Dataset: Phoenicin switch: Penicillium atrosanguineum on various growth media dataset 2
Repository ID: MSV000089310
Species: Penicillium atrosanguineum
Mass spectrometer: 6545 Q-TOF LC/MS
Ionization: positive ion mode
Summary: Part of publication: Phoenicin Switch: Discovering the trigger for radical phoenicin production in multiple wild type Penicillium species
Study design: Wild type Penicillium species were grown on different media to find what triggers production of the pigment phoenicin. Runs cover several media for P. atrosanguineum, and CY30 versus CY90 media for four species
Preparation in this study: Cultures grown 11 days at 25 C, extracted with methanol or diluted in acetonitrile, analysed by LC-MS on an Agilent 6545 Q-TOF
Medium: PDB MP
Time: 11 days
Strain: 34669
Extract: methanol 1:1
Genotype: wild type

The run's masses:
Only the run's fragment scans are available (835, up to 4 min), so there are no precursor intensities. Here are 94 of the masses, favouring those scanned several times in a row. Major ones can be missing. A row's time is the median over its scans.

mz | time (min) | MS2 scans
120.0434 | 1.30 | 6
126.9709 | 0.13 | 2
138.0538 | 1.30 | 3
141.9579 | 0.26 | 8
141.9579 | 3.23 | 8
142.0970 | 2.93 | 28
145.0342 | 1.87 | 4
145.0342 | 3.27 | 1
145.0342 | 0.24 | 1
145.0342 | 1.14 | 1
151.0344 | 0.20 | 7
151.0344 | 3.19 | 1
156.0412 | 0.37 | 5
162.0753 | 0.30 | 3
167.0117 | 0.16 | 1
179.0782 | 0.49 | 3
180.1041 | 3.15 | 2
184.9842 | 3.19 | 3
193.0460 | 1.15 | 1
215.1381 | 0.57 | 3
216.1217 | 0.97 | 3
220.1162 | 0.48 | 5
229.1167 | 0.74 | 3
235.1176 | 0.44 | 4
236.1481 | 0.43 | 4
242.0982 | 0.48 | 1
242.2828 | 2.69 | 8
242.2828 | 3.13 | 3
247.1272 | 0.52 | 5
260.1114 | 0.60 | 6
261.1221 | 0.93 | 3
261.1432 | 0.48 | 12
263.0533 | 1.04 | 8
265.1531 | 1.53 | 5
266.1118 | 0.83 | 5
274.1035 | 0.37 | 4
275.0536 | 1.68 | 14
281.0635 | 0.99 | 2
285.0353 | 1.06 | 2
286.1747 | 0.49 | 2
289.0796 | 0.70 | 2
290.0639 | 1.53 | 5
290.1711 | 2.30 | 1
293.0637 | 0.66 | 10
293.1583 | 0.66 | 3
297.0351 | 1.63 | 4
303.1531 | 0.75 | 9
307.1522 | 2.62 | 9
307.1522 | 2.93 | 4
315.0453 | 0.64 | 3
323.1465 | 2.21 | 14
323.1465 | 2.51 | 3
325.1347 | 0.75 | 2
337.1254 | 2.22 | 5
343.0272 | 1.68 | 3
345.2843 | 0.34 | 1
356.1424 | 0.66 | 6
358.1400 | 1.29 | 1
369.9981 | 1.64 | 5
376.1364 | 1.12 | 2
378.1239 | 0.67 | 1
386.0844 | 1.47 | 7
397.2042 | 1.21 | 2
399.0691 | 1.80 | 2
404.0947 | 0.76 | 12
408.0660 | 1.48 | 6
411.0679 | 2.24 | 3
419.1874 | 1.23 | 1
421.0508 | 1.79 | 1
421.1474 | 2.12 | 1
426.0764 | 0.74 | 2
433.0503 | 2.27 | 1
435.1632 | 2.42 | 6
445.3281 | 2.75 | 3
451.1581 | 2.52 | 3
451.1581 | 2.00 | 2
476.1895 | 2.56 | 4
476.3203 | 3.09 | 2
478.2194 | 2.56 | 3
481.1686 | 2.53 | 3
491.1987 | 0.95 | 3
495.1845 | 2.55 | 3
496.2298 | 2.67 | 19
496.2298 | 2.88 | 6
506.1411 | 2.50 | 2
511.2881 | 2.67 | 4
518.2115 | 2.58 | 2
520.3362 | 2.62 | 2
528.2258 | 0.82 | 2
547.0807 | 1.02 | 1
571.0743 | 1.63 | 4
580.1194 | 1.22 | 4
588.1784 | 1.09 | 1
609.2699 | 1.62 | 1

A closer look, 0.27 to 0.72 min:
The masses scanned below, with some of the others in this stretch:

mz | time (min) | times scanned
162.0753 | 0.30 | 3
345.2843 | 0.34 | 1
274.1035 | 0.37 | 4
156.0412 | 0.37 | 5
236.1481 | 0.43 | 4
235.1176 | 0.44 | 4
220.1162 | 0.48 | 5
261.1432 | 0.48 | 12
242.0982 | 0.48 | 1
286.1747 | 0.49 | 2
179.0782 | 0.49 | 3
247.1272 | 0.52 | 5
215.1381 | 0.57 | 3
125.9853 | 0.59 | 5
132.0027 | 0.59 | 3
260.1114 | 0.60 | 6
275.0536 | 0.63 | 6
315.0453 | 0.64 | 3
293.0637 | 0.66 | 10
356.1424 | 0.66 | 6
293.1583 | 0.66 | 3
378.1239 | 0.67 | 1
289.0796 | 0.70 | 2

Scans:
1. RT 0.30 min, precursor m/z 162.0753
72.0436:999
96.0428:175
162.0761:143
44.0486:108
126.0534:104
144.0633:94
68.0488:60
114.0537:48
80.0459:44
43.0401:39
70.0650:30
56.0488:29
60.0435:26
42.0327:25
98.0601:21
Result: Ion C6H12NO4+, likely [M+H]+ of C6H11NO4; structure open. Confidence 0.88.
Annotated peaks: m/z 162.0761 C6H12NO4+ precursor | m/z 144.0633 C6H10NO3+ | m/z 126.0534 C6H8NO2+ | m/z 114.0537 C5H8NO2+ | m/z 96.0428 C5H6NO+ | m/z 72.0436 C3H6NO+ | m/z 68.0488 C4H6N+ | m/z 44.0486 C2H6N+
Candidates for C6H13NO5 [M+H-H2O]+, with the chance of each: Glucosamine, NC1C(O)OC(CO)C(O)C1O (11%) | 2-amino-3,4,5,6-tetrahydroxyhexanal, NC(C=O)C(O)C(O)C(O)CO (8%) | Kanosamine, NC(C(O)C=O)C(O)C(O)CO (7%) | not listed (74%)

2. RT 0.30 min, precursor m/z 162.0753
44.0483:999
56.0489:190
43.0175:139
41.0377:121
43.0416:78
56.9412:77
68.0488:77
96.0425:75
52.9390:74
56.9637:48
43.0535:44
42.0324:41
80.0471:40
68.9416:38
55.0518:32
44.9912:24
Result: Composition C6H12NO4+; not identified further. Confidence 1.00.
Annotated peaks: m/z 96.0425 C5H6NO+ | m/z 68.0488 C4H6N+ | m/z 56.0489 C3H6N+ | m/z 44.0483 C2H6N+ | m/z 43.0535 C3H7+ | m/z 43.0175 C2H3O+ | m/z 42.0324 C2H4N+ | m/z 41.0377 C3H5+

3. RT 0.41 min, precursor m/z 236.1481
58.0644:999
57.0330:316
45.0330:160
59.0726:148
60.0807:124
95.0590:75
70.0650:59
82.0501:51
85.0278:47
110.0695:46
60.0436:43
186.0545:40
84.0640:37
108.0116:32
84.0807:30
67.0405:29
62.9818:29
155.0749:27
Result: Composition C10H22NO5+; not identified further. Confidence 1.00.
Annotated peaks: m/z 85.0278 C4H5O2+ | m/z 70.0650 C4H8N+ | m/z 60.0807 C3H10N+ | m/z 60.0436 C2H6NO+ | m/z 58.0644 C3H8N+ | m/z 57.0330 C3H5O+ | m/z 45.0330 C2H5O+
Candidates for C10H22NO5 [M]+, with the chance of each: COC1OC(C[N+](C)(C)C)C(O)C(O)C1O (15%) | COC1OC(CO)C(O)C(O)C1[N+](C)(C)C (12%) | C[N+](C)(C)CC(O)CC(=O)OCC(O)CO (in silico) (4%) | not listed (69%)

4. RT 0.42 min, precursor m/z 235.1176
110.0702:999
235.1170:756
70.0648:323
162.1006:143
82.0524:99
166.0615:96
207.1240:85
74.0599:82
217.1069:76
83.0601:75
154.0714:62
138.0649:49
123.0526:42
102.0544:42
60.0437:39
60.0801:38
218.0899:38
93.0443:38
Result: Cyclo(his-pro), C11H14N4O2, [M+H]+, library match (level 2). SMILES O=C1NC(Cc2cnc[nH]2)C(=O)N2CCCC12.
Annotated peaks: m/z 235.1170 C11H15N4O2+ precursor | m/z 217.1069 C11H13N4O+ | m/z 207.1240 C10H15N4O+ | m/z 166.0615 C7H8N3O2+ | m/z 162.1006 C9H12N3+ | m/z 138.0649 C6H8N3O+ | m/z 110.0702 C5H8N3+ | m/z 93.0443 C5H5N2+ | m/z 83.0601 C4H7N2+ | m/z 70.0648 C4H8N+

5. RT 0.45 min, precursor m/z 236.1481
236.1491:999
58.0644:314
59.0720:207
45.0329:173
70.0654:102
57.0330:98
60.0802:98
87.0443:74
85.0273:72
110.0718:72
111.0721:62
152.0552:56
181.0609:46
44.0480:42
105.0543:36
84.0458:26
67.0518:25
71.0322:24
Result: Composition C10H22NO5+; not identified further. Confidence 1.00.
Annotated peaks: m/z 236.1491 C10H22NO5+ precursor | m/z 152.0552 C4H10NO5+ | m/z 105.0543 C4H9O3+ | m/z 87.0443 C4H7O2+ | m/z 85.0273 C4H5O2+ | m/z 84.0458 C4H6NO+ | m/z 70.0654 C4H8N+ | m/z 60.0802 C3H10N+ | m/z 58.0644 C3H8N+ | m/z 57.0330 C3H5O+ | m/z 45.0329 C2H5O+ | m/z 44.0480 C2H6N+
Candidates for C10H22NO5 [M]+, with the chance of each: COC1OC(C[N+](C)(C)C)C(O)C(O)C1O (15%) | COC1OC(CO)C(O)C(O)C1[N+](C)(C)C (12%) | C[N+](C)(C)CC(O)CC(=O)OCC(O)CO (in silico) (4%) | not listed (69%)

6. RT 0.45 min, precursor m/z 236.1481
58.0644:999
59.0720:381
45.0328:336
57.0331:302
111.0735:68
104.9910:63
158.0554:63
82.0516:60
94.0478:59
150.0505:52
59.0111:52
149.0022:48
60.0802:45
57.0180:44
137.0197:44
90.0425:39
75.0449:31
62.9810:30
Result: Composition C10H22NO5+; not identified further. Confidence 1.00.
Annotated peaks: m/z 94.0478 C2H8NO3+ | m/z 60.0802 C3H10N+ | m/z 59.0111 C2H3O2+ | m/z 58.0644 C3H8N+ | m/z 57.0331 C3H5O+ | m/z 45.0328 C2H5O+
Candidates for C10H22NO5 [M]+, with the chance of each: COC1OC(C[N+](C)(C)C)C(O)C(O)C1O (15%) | COC1OC(CO)C(O)C(O)C1[N+](C)(C)C (12%) | C[N+](C)(C)CC(O)CC(=O)OCC(O)CO (in silico) (4%) | not listed (69%)

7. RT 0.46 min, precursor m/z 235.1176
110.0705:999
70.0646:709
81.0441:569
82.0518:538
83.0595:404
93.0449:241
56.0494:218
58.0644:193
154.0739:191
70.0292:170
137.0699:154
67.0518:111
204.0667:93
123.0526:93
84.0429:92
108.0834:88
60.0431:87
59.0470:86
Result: Formula C11H14N4O2, ion [M+H]+. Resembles Cyclo(his-pro) (O=C1NC(Cc2cnc[nH]2)C(=O)N2CCCC12) but not peak for peak; possibly an isomer.
Annotated peaks: m/z 137.0699 C7H9N2O+ | m/z 110.0705 C5H8N3+ | m/z 93.0449 C5H5N2+ | m/z 83.0595 C4H7N2+ | m/z 81.0441 C4H5N2+ | m/z 70.0646 C4H8N+ | m/z 56.0494 C3H6N+

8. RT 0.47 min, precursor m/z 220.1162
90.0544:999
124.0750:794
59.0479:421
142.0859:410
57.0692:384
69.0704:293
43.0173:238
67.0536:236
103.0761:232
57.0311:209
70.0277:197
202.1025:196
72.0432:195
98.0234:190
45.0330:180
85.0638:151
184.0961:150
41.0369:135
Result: Level 3: C9H17NO5 | [M+H]+ | pantothenic acid or isomer | CC(C)(CO)C(O)C(=O)NCCC(=O)O.
Annotated peaks: m/z 184.0961 C9H14NO3+ | m/z 142.0859 C7H12NO2+ | m/z 124.0750 C7H10NO+ | m/z 103.0761 C5H11O2+ | m/z 98.0234 C4H4NO2+ | m/z 90.0544 C3H8NO2+ | m/z 85.0638 C5H9O+ | m/z 72.0432 C3H6NO+ | m/z 70.0277 C3H4NO+ | m/z 69.0704 C5H9+ | m/z 67.0536 C5H7+ | m/z 59.0479 C3H7O+ | m/z 57.0692 C4H9+ | m/z 45.0330 C2H5O+ | m/z 43.0173 C2H3O+ | m/z 41.0369 C3H5+

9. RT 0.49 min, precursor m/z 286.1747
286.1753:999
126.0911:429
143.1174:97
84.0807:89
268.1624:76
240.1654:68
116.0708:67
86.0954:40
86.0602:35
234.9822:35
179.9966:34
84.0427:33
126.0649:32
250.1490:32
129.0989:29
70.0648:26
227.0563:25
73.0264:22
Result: Losses from the precursor: H2O to 268.1624. Formula candidates: C13H24N3O4+ 0.69. The first would be C13H23N3O4 as [M+H]+. Under C13H24N3O4+: fragments: 268.1624 C13H22N3O3+, 143.1174 C7H15N2O+, 126.0911 C7H12NO+, 126.0649 C5H8N3O+, 116.0708 C5H10NO2+, 86.0954 C5H12N+, 86.0602 C4H8NO+, 84.0807 C5H10N+, 84.0427 C4H6NO+, 70.0648 C4H8N+. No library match.

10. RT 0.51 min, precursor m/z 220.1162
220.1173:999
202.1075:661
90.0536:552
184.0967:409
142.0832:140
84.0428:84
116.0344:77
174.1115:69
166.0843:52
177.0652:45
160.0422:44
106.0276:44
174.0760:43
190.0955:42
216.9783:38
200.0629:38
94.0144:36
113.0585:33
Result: Composition C9H18NO5+; not identified further. Confidence 0.92.
Annotated peaks: m/z 220.1173 C9H18NO5+ precursor | m/z 202.1075 C9H16NO4+ | m/z 184.0967 C9H14NO3+ | m/z 174.1115 C8H16NO3+ | m/z 174.0760 C7H12NO4+ | m/z 166.0843 C9H12NO2+ | m/z 116.0344 C4H6NO3+ | m/z 113.0585 C6H9O2+ | m/z 106.0276 C6H4NO+ | m/z 94.0144 CH4NO4+ | m/z 90.0536 C3H8NO2+ | m/z 84.0428 C4H6NO+
Candidates for C9H17NO5 [M+H]+, with the chance of each: pantothenic acid, CC(C)(CO)C(O)C(=O)NCCC(=O)O (31%) | not listed (69%)

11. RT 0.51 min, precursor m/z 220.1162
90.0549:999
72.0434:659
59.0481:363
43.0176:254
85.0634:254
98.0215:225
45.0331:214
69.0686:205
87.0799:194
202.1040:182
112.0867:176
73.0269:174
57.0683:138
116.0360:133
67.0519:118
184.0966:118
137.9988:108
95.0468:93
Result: [M+H]+ of C9H17NO5. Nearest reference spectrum pantothenic acid, C(CC(=O)O)NC(=O)C(O)C(C)(C)CO; the fit is partial, so an isomer is as likely.
Annotated peaks: m/z 184.0966 C9H14NO3+ | m/z 98.0215 C4H4NO2+ | m/z 90.0549 C3H8NO2+ | m/z 87.0799 C5H11O+ | m/z 85.0634 C5H9O+ | m/z 73.0269 C3H5O2+ | m/z 72.0434 C3H6NO+ | m/z 69.0686 C5H9+ | m/z 59.0481 C3H7O+ | m/z 57.0683 C4H9+

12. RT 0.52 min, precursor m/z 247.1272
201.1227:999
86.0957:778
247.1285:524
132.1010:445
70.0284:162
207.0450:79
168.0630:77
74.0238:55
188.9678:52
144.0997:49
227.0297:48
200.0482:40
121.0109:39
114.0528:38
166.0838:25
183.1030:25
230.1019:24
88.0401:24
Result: Ion C10H19N2O5+, likely [M+H]+ of C10H18N2O5; structure open. Confidence 0.96.
Annotated peaks: m/z 247.1285 C10H19N2O5+ precursor | m/z 201.1227 C9H17N2O3+ | m/z 144.0997 C7H14NO2+ | m/z 132.1010 C6H14NO2+ | m/z 86.0957 C5H12N+ | m/z 74.0238 C2H4NO2+ | m/z 70.0284 C3H4NO+
Candidates for C10H18N2O5 [M+H]+, with the chance of each: beta-Aspartylleucine, CC(C)CC(NC(=O)CC(N)C(=O)O)C(=O)O (43%) | Asp-Ile, CCC(C)C(NC(=O)C(N)CC(=O)O)C(=O)O (3%) | not listed (54%)

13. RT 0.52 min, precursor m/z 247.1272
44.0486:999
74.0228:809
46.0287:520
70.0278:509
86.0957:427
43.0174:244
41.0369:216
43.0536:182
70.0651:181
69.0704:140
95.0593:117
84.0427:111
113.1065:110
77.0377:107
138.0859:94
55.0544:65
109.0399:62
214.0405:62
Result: Ion C10H19N2O5+, likely [M+H]+ of C10H18N2O5; structure open. Confidence 0.97. Class: Carboxylic acids and derivatives.
Annotated peaks: m/z 113.1065 C6H13N2+ | m/z 109.0399 C5H5N2O+ | m/z 95.0593 C5H7N2+ | m/z 86.0957 C5H12N+ | m/z 84.0427 C4H6NO+ | m/z 77.0377 C6H5+ | m/z 74.0228 C2H4NO2+ | m/z 70.0651 C4H8N+ | m/z 70.0278 C3H4NO+ | m/z 69.0704 C5H9+ | m/z 55.0544 C4H7+ | m/z 46.0287 CH4NO+ | m/z 44.0486 C2H6N+ | m/z 43.0536 C3H7+ | m/z 43.0174 C2H3O+ | m/z 41.0369 C3H5+
Candidates for C10H18N2O5 [M+H]+, with the chance of each: beta-Aspartylleucine, CC(C)CC(NC(=O)CC(N)C(=O)O)C(=O)O (38%) | Leu-Asp, CC(C)CC(N)C(=O)NC(CC(=O)O)C(=O)O (4%) | not listed (58%)

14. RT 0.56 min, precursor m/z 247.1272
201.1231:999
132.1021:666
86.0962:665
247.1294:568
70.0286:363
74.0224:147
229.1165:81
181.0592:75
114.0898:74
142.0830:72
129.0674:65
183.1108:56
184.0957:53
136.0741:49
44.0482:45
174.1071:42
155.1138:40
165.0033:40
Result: Ion C10H19N2O5+, likely [M+H]+ of C10H18N2O5; structure open. Confidence 0.97.
Annotated peaks: m/z 247.1294 C10H19N2O5+ precursor | m/z 229.1165 C10H17N2O4+ | m/z 201.1231 C9H17N2O3+ | m/z 184.0957 C9H14NO3+ | m/z 183.1108 C9H15N2O2+ | m/z 181.0592 C8H9N2O3+ | m/z 136.0741 C8H10NO+ | m/z 132.1021 C6H14NO2+ | m/z 129.0674 C5H9N2O2+ | m/z 114.0898 C6H12NO+ | m/z 86.0962 C5H12N+ | m/z 74.0224 C2H4NO2+ | m/z 70.0286 C3H4NO+ | m/z 44.0482 C2H6N+
Candidates for C10H18N2O5 [M+H]+, with the chance of each: beta-Aspartylleucine, CC(C)CC(NC(=O)CC(N)C(=O)O)C(=O)O (43%) | Asp-Ile, CCC(C)C(NC(=O)C(N)CC(=O)O)C(=O)O (3%) | not listed (54%)

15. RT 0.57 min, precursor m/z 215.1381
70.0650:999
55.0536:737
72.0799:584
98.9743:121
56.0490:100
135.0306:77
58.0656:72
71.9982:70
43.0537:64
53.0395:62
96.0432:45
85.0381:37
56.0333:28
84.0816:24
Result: Ion C10H19N2O3+, likely [M+H]+ of C10H18N2O3; structure open. Confidence 0.95.
Annotated peaks: m/z 96.0432 C5H6NO+ | m/z 72.0799 C4H10N+ | m/z 70.0650 C4H8N+ | m/z 58.0656 C3H8N+ | m/z 56.0490 C3H6N+ | m/z 55.0536 C4H7+ | m/z 53.0395 C4H5+ | m/z 43.0537 C3H7+
Candidates for C10H18N2O3 [M+H]+, with the chance of each: Valylproline, CC(C)C(N)C(=O)N1CCCC1C(=O)O (13%) | 2-[[2-(cyclopropylamino)acetyl]amino]-3-methylbutanoic acid, CC(C)C(NC(=O)CNC1CC1)C(=O)O (4%) | not listed (83%)

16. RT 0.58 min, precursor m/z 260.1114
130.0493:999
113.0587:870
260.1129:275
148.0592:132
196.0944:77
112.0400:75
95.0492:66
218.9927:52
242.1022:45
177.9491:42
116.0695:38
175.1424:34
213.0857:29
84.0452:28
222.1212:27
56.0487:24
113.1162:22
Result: Ion C11H18NO6+, likely [M+H]+ of C11H17NO6; structure open. Confidence 0.80.
Annotated peaks: m/z 260.1129 C11H18NO6+ precursor | m/z 242.1022 C11H16NO5+ | m/z 196.0944 C10H14NO3+ | m/z 148.0592 C5H10NO4+ | m/z 130.0493 C5H8NO3+ | m/z 113.0587 C6H9O2+ | m/z 112.0400 C5H6NO2+ | m/z 95.0492 C6H7O+

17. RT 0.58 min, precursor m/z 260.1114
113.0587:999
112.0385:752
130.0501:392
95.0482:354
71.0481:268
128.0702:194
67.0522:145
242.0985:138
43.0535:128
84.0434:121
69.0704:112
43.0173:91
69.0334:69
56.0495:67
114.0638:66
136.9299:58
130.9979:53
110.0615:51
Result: Best ion formula, uncertain: C11H18NO6+. Confidence 0.73.
Annotated peaks: m/z 130.9979 C4H3O5+ | m/z 130.0501 C5H8NO3+ | m/z 128.0702 C6H10NO2+ | m/z 113.0587 C6H9O2+ | m/z 112.0385 C5H6NO2+ | m/z 110.0615 C6H8NO+ | m/z 95.0482 C6H7O+ | m/z 84.0434 C4H6NO+ | m/z 71.0481 C4H7O+ | m/z 69.0704 C5H9+ | m/z 69.0334 C4H5O+ | m/z 67.0522 C5H7+ | m/z 56.0495 C3H6N+ | m/z 43.0535 C3H7+ | m/z 43.0173 C2H3O+

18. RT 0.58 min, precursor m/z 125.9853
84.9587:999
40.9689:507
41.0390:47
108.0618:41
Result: Likely inorganic or metal-containing ion. A better scan would help confirm this. Confidence 0.66.

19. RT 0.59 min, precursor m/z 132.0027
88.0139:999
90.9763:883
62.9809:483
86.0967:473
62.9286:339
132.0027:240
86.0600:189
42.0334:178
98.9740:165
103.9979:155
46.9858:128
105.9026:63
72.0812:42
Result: Likely inorganic or metal-containing ion. A better scan would help confirm this. Confidence 0.78.

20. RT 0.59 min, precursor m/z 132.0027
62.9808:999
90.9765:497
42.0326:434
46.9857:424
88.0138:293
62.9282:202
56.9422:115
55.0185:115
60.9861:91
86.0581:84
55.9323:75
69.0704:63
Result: Likely inorganic or metal-containing ion. Confidence 0.80.

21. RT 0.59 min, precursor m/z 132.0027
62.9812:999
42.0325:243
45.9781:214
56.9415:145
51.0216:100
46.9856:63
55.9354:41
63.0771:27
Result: Likely inorganic or metal-containing ion. Confidence 0.80.

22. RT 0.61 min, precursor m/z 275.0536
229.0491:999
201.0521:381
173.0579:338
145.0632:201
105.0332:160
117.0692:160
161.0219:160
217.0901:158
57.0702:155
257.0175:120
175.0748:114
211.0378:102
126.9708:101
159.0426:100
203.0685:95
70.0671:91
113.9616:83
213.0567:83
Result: Ion C14H11O6+, likely [M+H]+ of C14H10O6; structure open. Confidence 0.79.
Annotated peaks: m/z 229.0491 C13H9O4+ | m/z 211.0378 C13H7O3+ | m/z 203.0685 C12H11O3+ | m/z 201.0521 C12H9O3+ | m/z 175.0748 C11H11O2+ | m/z 173.0579 C11H9O2+ | m/z 161.0219 C9H5O3+ | m/z 159.0426 C10H7O2+ | m/z 145.0632 C10H9O+ | m/z 105.0332 C7H5O+
Candidates for C14H10O6 [M+H]+, with the chance of each: Myxotrichin D, Cc1cc(=O)c2c(o1)-c1c(cc(O)cc1C(=O)O)OC2 (6%) | CC1Cc2cc3c(c(O)c2C(=O)O1)C(O)=CC(=O)C3=O (4%) | not listed (90%)

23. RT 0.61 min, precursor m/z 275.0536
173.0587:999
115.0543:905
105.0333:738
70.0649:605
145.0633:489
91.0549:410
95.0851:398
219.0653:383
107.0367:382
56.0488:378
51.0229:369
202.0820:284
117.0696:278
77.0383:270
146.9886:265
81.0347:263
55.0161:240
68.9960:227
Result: Small ions: 70.0649 C4H8N+, 56.0488 C3H6N+, 55.0161 C3H3O+. Formula: undetermined. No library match.

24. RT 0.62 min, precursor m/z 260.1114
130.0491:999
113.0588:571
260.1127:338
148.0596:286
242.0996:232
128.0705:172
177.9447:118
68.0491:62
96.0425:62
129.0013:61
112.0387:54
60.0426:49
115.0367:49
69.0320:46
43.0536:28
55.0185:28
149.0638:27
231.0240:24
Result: Ion C11H18NO6+, likely [M+H]+ of C11H17NO6; structure open. Confidence 0.79.
Annotated peaks: m/z 260.1127 C11H18NO6+ precursor | m/z 242.0996 C11H16NO5+ | m/z 148.0596 C5H10NO4+ | m/z 130.0491 C5H8NO3+ | m/z 128.0705 C6H10NO2+ | m/z 113.0588 C6H9O2+ | m/z 112.0387 C5H6NO2+ | m/z 96.0425 C5H6NO+ | m/z 69.0320 C4H5O+ | m/z 68.0491 C4H6N+ | m/z 60.0426 C2H6NO+

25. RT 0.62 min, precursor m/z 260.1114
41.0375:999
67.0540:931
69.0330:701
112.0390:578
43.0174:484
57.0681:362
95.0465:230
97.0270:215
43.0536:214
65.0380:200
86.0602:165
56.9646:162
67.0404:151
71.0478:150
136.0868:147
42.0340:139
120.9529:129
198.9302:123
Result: Best ion formula, uncertain: C11H18NO6+. Confidence 0.66.
Annotated peaks: m/z 112.0390 C5H6NO2+ | m/z 97.0270 C5H5O2+ | m/z 86.0602 C4H8NO+ | m/z 71.0478 C4H7O+ | m/z 69.0330 C4H5O+ | m/z 67.0540 C5H7+ | m/z 65.0380 C5H5+ | m/z 57.0681 C4H9+ | m/z 43.0536 C3H7+ | m/z 43.0174 C2H3O+ | m/z 42.0340 C2H4N+ | m/z 41.0375 C3H5+

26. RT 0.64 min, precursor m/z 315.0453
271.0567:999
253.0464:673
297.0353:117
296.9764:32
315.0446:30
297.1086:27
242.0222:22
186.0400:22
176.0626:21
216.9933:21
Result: Ion C14H12NaO7+, likely [M+Na]+ of C14H12O7; structure open. This ion alone may not settle the call. Confidence 0.91.
Annotated peaks: m/z 315.0446 C14H12NaO7+ precursor | m/z 297.0353 C14H10NaO6+ | m/z 271.0567 C13H12NaO5+ | m/z 253.0464 C13H10NaO4+

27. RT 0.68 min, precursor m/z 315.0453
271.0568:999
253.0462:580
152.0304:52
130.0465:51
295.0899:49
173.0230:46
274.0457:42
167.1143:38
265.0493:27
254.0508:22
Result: Ion C14H12NaO7+, likely [M+Na]+ of C14H12O7; structure open. This ion alone may not settle the call. Confidence 0.91.
Annotated peaks: m/z 271.0568 C13H12NaO5+ | m/z 253.0462 C13H10NaO4+

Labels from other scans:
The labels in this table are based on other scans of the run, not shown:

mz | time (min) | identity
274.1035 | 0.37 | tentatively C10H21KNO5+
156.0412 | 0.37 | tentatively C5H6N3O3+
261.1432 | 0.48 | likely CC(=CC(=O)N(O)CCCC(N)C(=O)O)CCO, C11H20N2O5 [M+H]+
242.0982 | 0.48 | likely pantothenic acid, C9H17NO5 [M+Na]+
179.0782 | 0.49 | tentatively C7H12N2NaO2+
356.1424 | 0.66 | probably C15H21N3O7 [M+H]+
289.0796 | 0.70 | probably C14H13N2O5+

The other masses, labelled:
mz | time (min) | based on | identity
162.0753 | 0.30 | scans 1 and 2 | probably C6H11NO4 [M+H]+
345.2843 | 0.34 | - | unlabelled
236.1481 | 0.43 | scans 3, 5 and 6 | C10H22NO5+
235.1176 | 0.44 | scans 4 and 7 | putatively Cyclo(his-pro), C11H14N4O2 [M+H]+
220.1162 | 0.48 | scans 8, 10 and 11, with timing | probably [M+H]+ of the molecule that gives 242.0982 (likely pantothenic acid)
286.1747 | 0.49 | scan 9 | unlabelled
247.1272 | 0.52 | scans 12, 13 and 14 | probably C10H18N2O5 [M+H]+
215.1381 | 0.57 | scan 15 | probably C10H18N2O3 [M+H]+
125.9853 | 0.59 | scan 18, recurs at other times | probably an inorganic or metal-containing ion (perhaps background, or a peak's tail)
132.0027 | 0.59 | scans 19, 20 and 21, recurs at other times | probably an inorganic or metal-containing ion (perhaps background, or a peak's tail)
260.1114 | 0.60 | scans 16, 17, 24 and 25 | probably C11H17NO6 [M+H]+
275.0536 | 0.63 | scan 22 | probably C14H10O6 [M+H]+
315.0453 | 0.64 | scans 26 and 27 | probably C14H12O7 [M+Na]+
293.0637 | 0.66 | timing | probably [M+H]+ of the molecule that gives 315.0453 (C14H12O7)
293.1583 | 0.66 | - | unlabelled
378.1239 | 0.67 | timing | probably [M+Na]+ of the molecule that gives 356.1424 (C15H21N3O7)

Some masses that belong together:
- At 0.48 min, 2 masses probably come from one molecule, likely pantothenic acid (C9H17NO5): 242.0982 [M+Na]+ and 220.1162 [M+H]+.
- At 0.64 min, 2 masses probably come from one molecule, C14H12O7: 315.0453 [M+Na]+ and 293.0637 [M+H]+.
- At 0.66 min, 2 masses probably come from one molecule, C15H21N3O7: 356.1424 [M+H]+ and 378.1239 [M+Na]+.